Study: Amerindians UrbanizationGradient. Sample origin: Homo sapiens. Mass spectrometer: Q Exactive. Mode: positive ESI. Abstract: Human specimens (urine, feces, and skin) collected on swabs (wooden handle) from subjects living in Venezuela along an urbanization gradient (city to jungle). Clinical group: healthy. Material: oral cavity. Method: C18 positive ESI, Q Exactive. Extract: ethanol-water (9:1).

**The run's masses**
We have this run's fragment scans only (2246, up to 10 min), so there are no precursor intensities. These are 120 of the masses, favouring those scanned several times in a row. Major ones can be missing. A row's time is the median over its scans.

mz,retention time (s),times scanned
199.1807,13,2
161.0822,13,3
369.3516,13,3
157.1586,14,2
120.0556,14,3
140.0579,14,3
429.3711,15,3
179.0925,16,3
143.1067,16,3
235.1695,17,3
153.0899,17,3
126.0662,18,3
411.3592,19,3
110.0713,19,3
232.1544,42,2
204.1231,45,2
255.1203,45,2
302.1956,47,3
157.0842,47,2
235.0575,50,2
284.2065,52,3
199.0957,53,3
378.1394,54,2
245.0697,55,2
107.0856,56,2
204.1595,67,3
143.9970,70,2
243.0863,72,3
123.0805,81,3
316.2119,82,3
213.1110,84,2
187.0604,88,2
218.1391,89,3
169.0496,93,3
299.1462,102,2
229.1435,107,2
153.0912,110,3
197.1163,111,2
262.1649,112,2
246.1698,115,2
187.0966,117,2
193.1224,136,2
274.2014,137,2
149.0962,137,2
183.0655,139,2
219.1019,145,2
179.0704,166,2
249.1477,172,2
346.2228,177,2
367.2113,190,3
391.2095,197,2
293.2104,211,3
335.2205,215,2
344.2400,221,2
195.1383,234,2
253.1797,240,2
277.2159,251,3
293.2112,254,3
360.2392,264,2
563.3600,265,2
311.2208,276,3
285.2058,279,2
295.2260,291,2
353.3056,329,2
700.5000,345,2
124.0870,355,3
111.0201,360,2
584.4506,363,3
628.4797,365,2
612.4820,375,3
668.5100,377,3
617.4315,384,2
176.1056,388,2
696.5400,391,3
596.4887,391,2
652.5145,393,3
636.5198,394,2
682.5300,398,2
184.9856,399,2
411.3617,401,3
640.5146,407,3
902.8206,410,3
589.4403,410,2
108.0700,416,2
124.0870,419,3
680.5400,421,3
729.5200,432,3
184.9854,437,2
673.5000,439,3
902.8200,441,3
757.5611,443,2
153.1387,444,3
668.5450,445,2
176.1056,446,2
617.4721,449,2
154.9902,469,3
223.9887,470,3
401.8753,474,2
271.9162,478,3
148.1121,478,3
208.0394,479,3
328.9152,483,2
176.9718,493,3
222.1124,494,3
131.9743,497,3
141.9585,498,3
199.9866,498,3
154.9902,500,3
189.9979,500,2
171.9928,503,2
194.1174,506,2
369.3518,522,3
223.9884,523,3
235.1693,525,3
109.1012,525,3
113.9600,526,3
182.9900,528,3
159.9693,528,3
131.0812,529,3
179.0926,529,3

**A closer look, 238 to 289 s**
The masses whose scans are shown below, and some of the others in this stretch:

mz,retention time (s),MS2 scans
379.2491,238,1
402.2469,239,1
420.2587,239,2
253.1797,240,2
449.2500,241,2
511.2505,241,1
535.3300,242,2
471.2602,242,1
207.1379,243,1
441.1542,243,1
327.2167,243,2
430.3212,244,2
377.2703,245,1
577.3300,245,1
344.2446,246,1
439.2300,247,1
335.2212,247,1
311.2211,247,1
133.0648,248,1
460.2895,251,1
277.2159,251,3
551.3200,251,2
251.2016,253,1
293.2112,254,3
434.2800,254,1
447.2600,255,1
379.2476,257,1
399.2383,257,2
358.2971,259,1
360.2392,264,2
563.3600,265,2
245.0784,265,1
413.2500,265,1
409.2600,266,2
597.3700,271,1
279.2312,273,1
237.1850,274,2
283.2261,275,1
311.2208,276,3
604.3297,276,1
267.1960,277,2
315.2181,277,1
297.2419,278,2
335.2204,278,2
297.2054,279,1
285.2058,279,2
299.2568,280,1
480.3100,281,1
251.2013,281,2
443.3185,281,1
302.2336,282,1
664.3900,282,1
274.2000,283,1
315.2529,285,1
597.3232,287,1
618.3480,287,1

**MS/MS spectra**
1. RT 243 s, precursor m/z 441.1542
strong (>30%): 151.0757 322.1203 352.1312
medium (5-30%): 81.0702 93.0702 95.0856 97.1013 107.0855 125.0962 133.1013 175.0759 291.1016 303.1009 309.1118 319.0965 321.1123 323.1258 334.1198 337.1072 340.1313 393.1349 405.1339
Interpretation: Ion formula probably C24H25O8+. (p = 0.56).
Assigned peaks: 81.0702 C6H9+; 93.0702 C7H9+; 95.0856 C7H11+; 97.1013 C7H13+; 107.0855 C8H11+; 151.0757 C9H11O2+; 175.0759 C11H11O2+; 291.1016 C19H15O3+; 303.1009 C20H15O3+; 309.1118 C19H17O4+; 319.0965 C20H15O4+; 321.1123 C20H17O4+; 322.1203 C20H18O4+•; 334.1198 C21H18O4+•; 337.1072 C20H17O5+; 340.1313 C20H20O5+•; 352.1312 C21H20O5+•; 393.1349 C23H21O6+ (loss of CH4O2); 405.1339 C24H21O6+ (loss of 2 H2O)

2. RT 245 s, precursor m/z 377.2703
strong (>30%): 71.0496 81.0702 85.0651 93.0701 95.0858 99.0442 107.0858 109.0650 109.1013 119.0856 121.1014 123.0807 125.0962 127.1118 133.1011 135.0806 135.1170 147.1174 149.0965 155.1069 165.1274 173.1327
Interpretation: Ion formula probably C23H37O4+. This ion alone may not settle the call. (p = 0.86).
Assigned peaks: 71.0496 C4H7O+; 81.0702 C6H9+; 85.0651 C5H9O+; 93.0701 C7H9+; 95.0858 C7H11+; 99.0442 C5H7O2+; 107.0858 C8H11+; 109.0650 C7H9O+; 109.1013 C8H13+; 119.0856 C9H11+; 127.1118 C8H15O+; 135.1170 C10H15+; 147.1174 C11H15+; 149.0965 C10H13O+; 155.1069 C9H15O2+; 165.1274 C11H17O+; 173.1327 C13H17+

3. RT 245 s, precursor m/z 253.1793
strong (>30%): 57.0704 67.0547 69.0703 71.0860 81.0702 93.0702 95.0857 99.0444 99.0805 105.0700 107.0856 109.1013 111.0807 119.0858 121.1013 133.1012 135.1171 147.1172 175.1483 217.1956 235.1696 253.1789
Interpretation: Ion formula C15H25O3+; adduct and structure open. (p = 0.99).
Assigned peaks: 57.0704 C4H9+; 67.0547 C5H7+; 69.0703 C5H9+; 71.0860 C5H11+; 81.0702 C6H9+; 93.0702 C7H9+; 95.0857 C7H11+; 99.0444 C5H7O2+; 99.0805 C6H11O+; 105.0700 C8H9+; 107.0856 C8H11+; 109.1013 C8H13+; 111.0807 C7H11O+; 119.0858 C9H11+; 135.1171 C10H15+; 147.1172 C11H15+; 175.1483 C13H19+ (loss of C2H6O3); 235.1696 C15H23O2+ (loss of H2O); 253.1789 C15H25O3+ (precursor)

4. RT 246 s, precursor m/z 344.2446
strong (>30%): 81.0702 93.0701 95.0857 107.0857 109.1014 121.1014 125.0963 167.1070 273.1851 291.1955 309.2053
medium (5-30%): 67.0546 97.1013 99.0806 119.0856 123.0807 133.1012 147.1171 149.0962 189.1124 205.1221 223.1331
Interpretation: Ion C18H34NO5+, likely [M+NH4]+ of C18H30O5; structure open. (p = 0.78).
Assigned peaks: 67.0546 C5H7+; 81.0702 C6H9+; 93.0701 C7H9+; 95.0857 C7H11+; 97.1013 C7H13+; 99.0806 C6H11O+; 107.0857 C8H11+; 109.1014 C8H13+; 119.0856 C9H11+; 147.1171 C11H15+; 149.0962 C10H13O+; 167.1070 C10H15O2+; 189.1124 C9H17O4+; 273.1851 C18H25O2+; 291.1955 C18H27O3+ (loss of 2 H2O + NH3); 309.2053 C18H29O4+ (loss of H2O + NH3)

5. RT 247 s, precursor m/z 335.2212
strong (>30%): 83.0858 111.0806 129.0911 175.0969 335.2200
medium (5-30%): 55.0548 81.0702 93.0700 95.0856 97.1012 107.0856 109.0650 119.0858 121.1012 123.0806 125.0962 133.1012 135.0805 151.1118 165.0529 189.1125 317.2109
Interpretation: Ion formula probably C20H31O4+. (p = 0.64).
Assigned peaks: 55.0548 C4H7+; 81.0702 C6H9+; 83.0858 C6H11+; 93.0700 C7H9+; 95.0856 C7H11+; 97.1012 C7H13+; 107.0856 C8H11+; 109.0650 C7H9O+; 111.0806 C7H11O+; 119.0858 C9H11+; 129.0911 C7H13O2+; 151.1118 C10H15O+; 175.0969 C8H15O4+; 189.1125 C9H17O4+; 317.2109 C20H29O3+ (loss of H2O); 335.2200 C20H31O4+ (precursor)

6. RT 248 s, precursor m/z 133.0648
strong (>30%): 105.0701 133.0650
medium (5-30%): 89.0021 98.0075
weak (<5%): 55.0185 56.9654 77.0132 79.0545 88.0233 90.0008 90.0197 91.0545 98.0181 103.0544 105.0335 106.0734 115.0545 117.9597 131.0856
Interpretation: Ion formula C9H9O+; adduct and structure open. (p = 1.00).
Assigned peaks: 91.0545 C7H7+ (loss of C2H2O); 105.0701 C8H9+ (loss of CO); 133.0650 C9H9O+ (precursor)

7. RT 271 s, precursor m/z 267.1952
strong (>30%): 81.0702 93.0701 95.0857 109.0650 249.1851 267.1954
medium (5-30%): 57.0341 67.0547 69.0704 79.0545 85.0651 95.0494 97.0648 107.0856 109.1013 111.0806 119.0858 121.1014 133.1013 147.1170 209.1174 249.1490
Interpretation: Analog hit: FA 18:3;O2 | [M+H-H2O]+ | delta -26.0157 | -C2H2. 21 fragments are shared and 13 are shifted. That gives C16H27O3+. The scaffold is a hypothesis.
Assigned peaks: 57.0341 C3H5O+; 67.0547 C5H7+; 69.0704 C5H9+; 79.0545 C6H7+; 81.0702 C6H9+; 85.0651 C5H9O+; 93.0701 C7H9+; 95.0494 C6H7O+; 95.0857 C7H11+; 97.0648 C6H9O+; 107.0856 C8H11+; 109.0650 C7H9O+; 109.1013 C8H13+; 111.0806 C7H11O+; 119.0858 C9H11+; 147.1170 C11H15+; 249.1851 C16H25O2+ (loss of H2O); 267.1954 C16H27O3+ (precursor)

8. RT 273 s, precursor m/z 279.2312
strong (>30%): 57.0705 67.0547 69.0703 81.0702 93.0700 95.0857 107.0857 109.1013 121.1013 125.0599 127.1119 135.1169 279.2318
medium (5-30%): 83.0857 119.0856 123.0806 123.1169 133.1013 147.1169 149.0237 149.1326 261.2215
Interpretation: Ion formula C18H31O2+; adduct and structure open. (p = 1.00). Likely class: Fatty Acyls.
Assigned peaks: 57.0705 C4H9+; 67.0547 C5H7+; 69.0703 C5H9+; 81.0702 C6H9+; 83.0857 C6H11+; 93.0700 C7H9+; 95.0857 C7H11+; 107.0857 C8H11+; 109.1013 C8H13+; 119.0856 C9H11+; 123.1169 C9H15+; 125.0599 C7H9O2+; 127.1119 C8H15O+; 135.1169 C10H15+; 147.1169 C11H15+; 149.1326 C11H17+; 261.2215 C18H29O+ (loss of H2O); 279.2318 C18H31O2+ (precursor)

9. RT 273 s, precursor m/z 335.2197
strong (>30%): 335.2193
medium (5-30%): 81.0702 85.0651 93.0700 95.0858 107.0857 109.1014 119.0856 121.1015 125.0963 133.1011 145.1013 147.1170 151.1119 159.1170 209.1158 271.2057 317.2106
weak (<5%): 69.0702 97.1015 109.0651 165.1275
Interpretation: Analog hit: FA 18:3;O2 | [M+H-H2O]+ | delta +42.0106 | +C2H2O. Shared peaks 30, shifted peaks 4. Ion formula C20H31O4+. Treat the relationship as a lead only.
Assigned peaks: 69.0702 C5H9+; 81.0702 C6H9+; 85.0651 C5H9O+; 93.0700 C7H9+; 95.0858 C7H11+; 97.1015 C7H13+; 107.0857 C8H11+; 109.0651 C7H9O+; 109.1014 C8H13+; 119.0856 C9H11+; 145.1013 C11H13+; 147.1170 C11H15+; 151.1119 C10H15O+; 159.1170 C12H15+; 165.1275 C11H17O+; 317.2106 C20H29O3+ (loss of H2O); 335.2193 C20H31O4+ (precursor)

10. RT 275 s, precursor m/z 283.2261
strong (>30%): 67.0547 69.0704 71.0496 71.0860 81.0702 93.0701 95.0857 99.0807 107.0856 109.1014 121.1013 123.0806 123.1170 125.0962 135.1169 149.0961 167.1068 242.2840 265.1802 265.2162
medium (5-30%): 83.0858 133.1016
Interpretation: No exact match. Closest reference: FA 16:1 ([M+H-H2O]+ 237.2213), shifted by +46.0055 (+CH2O2). (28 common, 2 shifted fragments) Ion formula C17H31O3+. Treat the relationship as a lead only.
Assigned peaks: 67.0547 C5H7+; 69.0704 C5H9+; 71.0496 C4H7O+; 71.0860 C5H11+; 81.0702 C6H9+; 83.0858 C6H11+; 93.0701 C7H9+; 95.0857 C7H11+; 99.0807 C6H11O+; 107.0856 C8H11+; 109.1014 C8H13+; 123.1170 C9H15+; 135.1169 C10H15+; 167.1068 C10H15O2+; 265.2162 C17H29O2+ (loss of H2O)

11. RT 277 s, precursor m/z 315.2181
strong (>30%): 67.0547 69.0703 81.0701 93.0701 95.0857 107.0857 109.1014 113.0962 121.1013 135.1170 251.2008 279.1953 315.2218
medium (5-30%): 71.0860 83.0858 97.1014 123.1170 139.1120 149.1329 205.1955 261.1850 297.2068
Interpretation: Ion formula C17H31O5+; adduct and structure open. (p = 1.00).
Assigned peaks: 67.0547 C5H7+; 69.0703 C5H9+; 71.0860 C5H11+; 81.0701 C6H9+; 83.0858 C6H11+; 93.0701 C7H9+; 95.0857 C7H11+; 97.1014 C7H13+; 107.0857 C8H11+; 109.1014 C8H13+; 113.0962 C7H13O+; 123.1170 C9H15+; 135.1170 C10H15+; 139.1120 C9H15O+; 149.1329 C11H17+; 205.1955 C15H25+; 251.2008 C16H27O2+ (loss of CH2O2 + H2O); 261.1850 C17H25O2+ (loss of 3 H2O); 279.1953 C17H27O3+ (loss of 2 H2O); 297.2068 C17H29O4+ (loss of H2O)

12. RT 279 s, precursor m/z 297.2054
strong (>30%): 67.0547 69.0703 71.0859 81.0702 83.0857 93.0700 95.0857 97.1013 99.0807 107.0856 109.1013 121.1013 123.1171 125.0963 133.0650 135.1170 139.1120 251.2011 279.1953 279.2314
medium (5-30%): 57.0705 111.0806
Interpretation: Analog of FA 18:3;O; mass difference +1.9793, +O -CH2. (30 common, 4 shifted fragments) Likely C17H28O4, observed as [M+H]+. The formula is firmer than the structure.
Assigned peaks: 57.0705 C4H9+; 67.0547 C5H7+; 69.0703 C5H9+; 71.0859 C5H11+; 81.0702 C6H9+; 83.0857 C6H11+; 93.0700 C7H9+; 95.0857 C7H11+; 97.1013 C7H13+; 99.0807 C6H11O+; 107.0856 C8H11+; 109.1013 C8H13+; 111.0806 C7H11O+; 123.1171 C9H15+; 133.0650 C9H9O+; 135.1170 C10H15+; 279.1953 C17H27O3+ (loss of H2O)

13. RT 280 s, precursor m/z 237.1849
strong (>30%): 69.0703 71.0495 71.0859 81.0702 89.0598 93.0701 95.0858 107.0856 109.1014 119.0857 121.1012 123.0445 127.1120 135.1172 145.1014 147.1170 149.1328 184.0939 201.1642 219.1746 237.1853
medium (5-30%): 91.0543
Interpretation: Ion formula C15H25O2+; adduct and structure open. (p = 1.00).
Assigned peaks: 69.0703 C5H9+; 71.0495 C4H7O+; 71.0859 C5H11+; 81.0702 C6H9+; 91.0543 C7H7+; 93.0701 C7H9+; 95.0858 C7H11+; 107.0856 C8H11+; 109.1014 C8H13+; 119.0857 C9H11+; 123.0445 C7H7O2+; 127.1120 C8H15O+; 135.1172 C10H15+; 147.1170 C11H15+ (loss of C4H10O2); 149.1328 C11H17+ (loss of C4H8O2); 201.1642 C15H21+ (loss of 2 H2O); 219.1746 C15H23O+ (loss of H2O); 237.1853 C15H25O2+ (precursor)

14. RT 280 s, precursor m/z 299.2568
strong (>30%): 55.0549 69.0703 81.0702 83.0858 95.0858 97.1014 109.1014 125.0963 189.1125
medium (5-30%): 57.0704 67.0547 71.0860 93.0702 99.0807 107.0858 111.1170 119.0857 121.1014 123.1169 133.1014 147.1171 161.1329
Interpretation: Ion formula C18H35O3+; adduct and structure open. (p = 1.00).
Assigned peaks: 55.0549 C4H7+; 57.0704 C4H9+; 67.0547 C5H7+; 69.0703 C5H9+; 71.0860 C5H11+; 81.0702 C6H9+; 83.0858 C6H11+; 93.0702 C7H9+; 95.0858 C7H11+; 97.1014 C7H13+; 99.0807 C6H11O+; 107.0858 C8H11+; 109.1014 C8H13+; 111.1170 C8H15+; 119.0857 C9H11+; 123.1169 C9H15+; 147.1171 C11H15+; 161.1329 C12H17+

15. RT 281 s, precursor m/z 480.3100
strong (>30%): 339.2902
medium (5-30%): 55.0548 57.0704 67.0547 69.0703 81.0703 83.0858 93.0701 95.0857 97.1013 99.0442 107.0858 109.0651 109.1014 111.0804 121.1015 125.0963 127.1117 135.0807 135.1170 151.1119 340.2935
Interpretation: Fragments are those of a lysophosphatidylethanolamine. Mass fits LPE 18:1, C23H46NO7P, as [M+H]+.
Assigned peaks: 55.0548 C4H7+; 57.0704 C4H9+; 67.0547 C5H7+; 69.0703 C5H9+; 81.0703 C6H9+; 83.0858 C6H11+; 93.0701 C7H9+; 95.0857 C7H11+; 97.1013 C7H13+; 99.0442 C5H7O2+; 107.0858 C8H11+; 109.0651 C7H9O+; 109.1014 C8H13+; 111.0804 C7H11O+; 127.1117 C8H15O+; 135.1170 C10H15+; 151.1119 C10H15O+; 339.2902 C21H39O3+

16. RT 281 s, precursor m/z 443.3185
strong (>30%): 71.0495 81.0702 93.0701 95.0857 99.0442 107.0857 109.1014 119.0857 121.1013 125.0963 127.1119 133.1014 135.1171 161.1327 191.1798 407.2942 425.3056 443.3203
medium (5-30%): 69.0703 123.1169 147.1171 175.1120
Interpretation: Ion formula C28H43O4+; adduct and structure open. (p = 1.00).
Assigned peaks: 69.0703 C5H9+; 71.0495 C4H7O+; 81.0702 C6H9+; 93.0701 C7H9+; 95.0857 C7H11+; 99.0442 C5H7O2+; 107.0857 C8H11+; 109.1014 C8H13+; 119.0857 C9H11+; 123.1169 C9H15+; 127.1119 C8H15O+; 135.1171 C10H15+; 147.1171 C11H15+; 161.1327 C12H17+; 175.1120 C12H15O+; 191.1798 C14H23+; 407.2942 C28H39O2+ (loss of 2 H2O); 425.3056 C28H41O3+ (loss of H2O); 443.3203 C28H43O4+ (precursor)

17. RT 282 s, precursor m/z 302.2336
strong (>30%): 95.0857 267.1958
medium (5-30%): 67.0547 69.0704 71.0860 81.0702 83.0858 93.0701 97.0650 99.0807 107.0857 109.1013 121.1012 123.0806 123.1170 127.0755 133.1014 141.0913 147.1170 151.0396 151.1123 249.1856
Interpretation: Ion C16H32NO4+, likely [M+NH4]+ of C16H28O4; structure open. (p = 0.97).
Assigned peaks: 67.0547 C5H7+; 69.0704 C5H9+; 71.0860 C5H11+; 81.0702 C6H9+; 83.0858 C6H11+; 93.0701 C7H9+; 95.0857 C7H11+; 97.0650 C6H9O+; 99.0807 C6H11O+; 107.0857 C8H11+; 109.1013 C8H13+; 123.1170 C9H15+; 127.0755 C7H11O2+; 141.0913 C8H13O2+; 147.1170 C11H15+; 151.1123 C10H15O+; 249.1856 C16H25O2+ (loss of 2 H2O + NH3); 267.1958 C16H27O3+ (loss of H2O + NH3)

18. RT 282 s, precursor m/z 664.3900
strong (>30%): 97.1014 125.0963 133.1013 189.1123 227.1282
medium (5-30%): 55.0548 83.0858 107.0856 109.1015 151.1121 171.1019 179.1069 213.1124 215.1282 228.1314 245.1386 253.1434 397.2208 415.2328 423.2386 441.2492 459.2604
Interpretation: Ion C32H58NO13+, likely [M+NH4]+ of C32H54O13; structure open. (p = 0.99).
Assigned peaks: 55.0548 C4H7+; 83.0858 C6H11+; 97.1014 C7H13+; 107.0856 C8H11+; 109.1015 C8H13+; 151.1121 C10H15O+; 171.1019 C9H15O3+; 179.1069 C11H15O2+; 189.1123 C9H17O4+; 213.1124 C11H17O4+; 215.1282 C11H19O4+; 227.1282 C12H19O4+; 245.1386 C12H21O5+; 253.1434 C14H21O4+; 397.2208 C21H33O7+; 415.2328 C21H35O8+; 441.2492 C23H37O8+; 459.2604 C23H39O9+

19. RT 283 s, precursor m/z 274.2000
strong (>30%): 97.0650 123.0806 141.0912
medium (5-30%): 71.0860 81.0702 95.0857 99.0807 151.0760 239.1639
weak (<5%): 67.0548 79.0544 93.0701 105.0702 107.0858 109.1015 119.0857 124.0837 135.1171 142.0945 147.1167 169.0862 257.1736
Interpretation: Ion C14H28NO4+, likely [M+NH4]+ of C14H24O4; structure open. (p = 0.99).
Assigned peaks: 71.0860 C5H11+; 81.0702 C6H9+; 93.0701 C7H9+; 95.0857 C7H11+; 97.0650 C6H9O+; 99.0807 C6H11O+; 141.0912 C8H13O2+; 239.1639 C14H23O3+ (loss of H2O + NH3)

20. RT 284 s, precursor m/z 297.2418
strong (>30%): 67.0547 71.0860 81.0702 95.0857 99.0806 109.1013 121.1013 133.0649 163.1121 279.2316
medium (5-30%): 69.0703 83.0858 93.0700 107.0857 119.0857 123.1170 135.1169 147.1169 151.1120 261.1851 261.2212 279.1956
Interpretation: Ion formula C18H33O3+; adduct and structure open. (p = 1.00).
Assigned peaks: 67.0547 C5H7+; 69.0703 C5H9+; 71.0860 C5H11+; 81.0702 C6H9+; 83.0858 C6H11+; 93.0700 C7H9+; 95.0857 C7H11+; 99.0806 C6H11O+; 107.0857 C8H11+; 109.1013 C8H13+; 119.0857 C9H11+; 123.1170 C9H15+; 133.0649 C9H9O+; 135.1169 C10H15+; 147.1169 C11H15+; 151.1120 C10H15O+; 163.1121 C11H15O+; 261.2212 C18H29O+ (loss of 2 H2O); 279.2316 C18H31O2+ (loss of H2O)

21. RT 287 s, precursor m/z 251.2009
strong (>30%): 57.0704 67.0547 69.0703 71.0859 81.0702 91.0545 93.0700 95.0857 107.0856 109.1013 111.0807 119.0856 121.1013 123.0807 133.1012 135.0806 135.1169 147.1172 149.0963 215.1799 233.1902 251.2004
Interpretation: Ion formula C16H27O2+; adduct and structure open. (p = 1.00).
Assigned peaks: 57.0704 C4H9+; 67.0547 C5H7+; 69.0703 C5H9+; 71.0859 C5H11+; 81.0702 C6H9+; 91.0545 C7H7+; 93.0700 C7H9+; 95.0857 C7H11+; 107.0856 C8H11+; 109.1013 C8H13+; 111.0807 C7H11O+; 119.0856 C9H11+; 135.1169 C10H15+; 147.1172 C11H15+; 149.0963 C10H13O+; 215.1799 C16H23+ (loss of 2 H2O); 233.1902 C16H25O+ (loss of H2O); 251.2004 C16H27O2+ (precursor)

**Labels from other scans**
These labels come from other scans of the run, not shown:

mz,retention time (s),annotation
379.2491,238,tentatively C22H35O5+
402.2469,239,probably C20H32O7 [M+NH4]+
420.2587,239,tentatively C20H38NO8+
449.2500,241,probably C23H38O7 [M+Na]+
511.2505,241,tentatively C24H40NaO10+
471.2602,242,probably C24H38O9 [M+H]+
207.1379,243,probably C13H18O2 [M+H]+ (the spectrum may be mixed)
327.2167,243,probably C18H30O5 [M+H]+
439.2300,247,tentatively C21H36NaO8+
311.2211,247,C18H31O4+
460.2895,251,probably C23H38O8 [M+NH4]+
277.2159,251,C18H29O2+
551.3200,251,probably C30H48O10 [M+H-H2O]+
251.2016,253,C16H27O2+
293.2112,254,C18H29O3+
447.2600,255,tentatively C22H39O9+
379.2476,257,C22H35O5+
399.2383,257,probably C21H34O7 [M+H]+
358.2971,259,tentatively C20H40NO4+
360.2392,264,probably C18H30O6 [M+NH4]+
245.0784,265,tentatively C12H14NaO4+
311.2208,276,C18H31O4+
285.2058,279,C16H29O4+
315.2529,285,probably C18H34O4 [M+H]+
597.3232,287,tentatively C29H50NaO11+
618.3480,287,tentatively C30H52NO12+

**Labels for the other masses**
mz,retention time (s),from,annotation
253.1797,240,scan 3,C15H25O3+
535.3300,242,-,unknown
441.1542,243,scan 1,tentatively C24H25O8+
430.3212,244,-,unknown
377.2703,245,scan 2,tentatively C23H37O4+
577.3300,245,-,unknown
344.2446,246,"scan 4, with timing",probably [M+NH4]+ of the molecule that gives 327.2167 (C18H30O5)
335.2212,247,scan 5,tentatively C20H31O4+
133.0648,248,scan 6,C9H9O+
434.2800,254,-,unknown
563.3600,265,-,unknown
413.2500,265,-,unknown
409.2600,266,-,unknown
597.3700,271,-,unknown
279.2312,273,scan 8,C18H31O2+
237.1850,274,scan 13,C15H25O2+
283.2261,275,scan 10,C17H31O3+
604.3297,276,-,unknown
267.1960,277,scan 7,C16H27O3+
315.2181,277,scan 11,C17H31O5+
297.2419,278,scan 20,C18H33O3+
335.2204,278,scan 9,C20H31O4+
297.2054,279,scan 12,probably C17H28O4 [M+H]+
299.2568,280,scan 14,C18H35O3+
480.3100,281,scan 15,"LPE 18:1, C23H46NO7P [M+H]+"
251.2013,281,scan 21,C16H27O2+
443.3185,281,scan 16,C28H43O4+
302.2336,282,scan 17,probably C16H28O4 [M+NH4]+
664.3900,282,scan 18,probably C32H54O13 [M+NH4]+
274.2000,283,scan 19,probably C14H24O4 [M+NH4]+

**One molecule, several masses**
- At 243 s, 2 masses probably come from one molecule, C18H30O5: 327.2167 [M+H]+ and 344.2446 [M+NH4]+.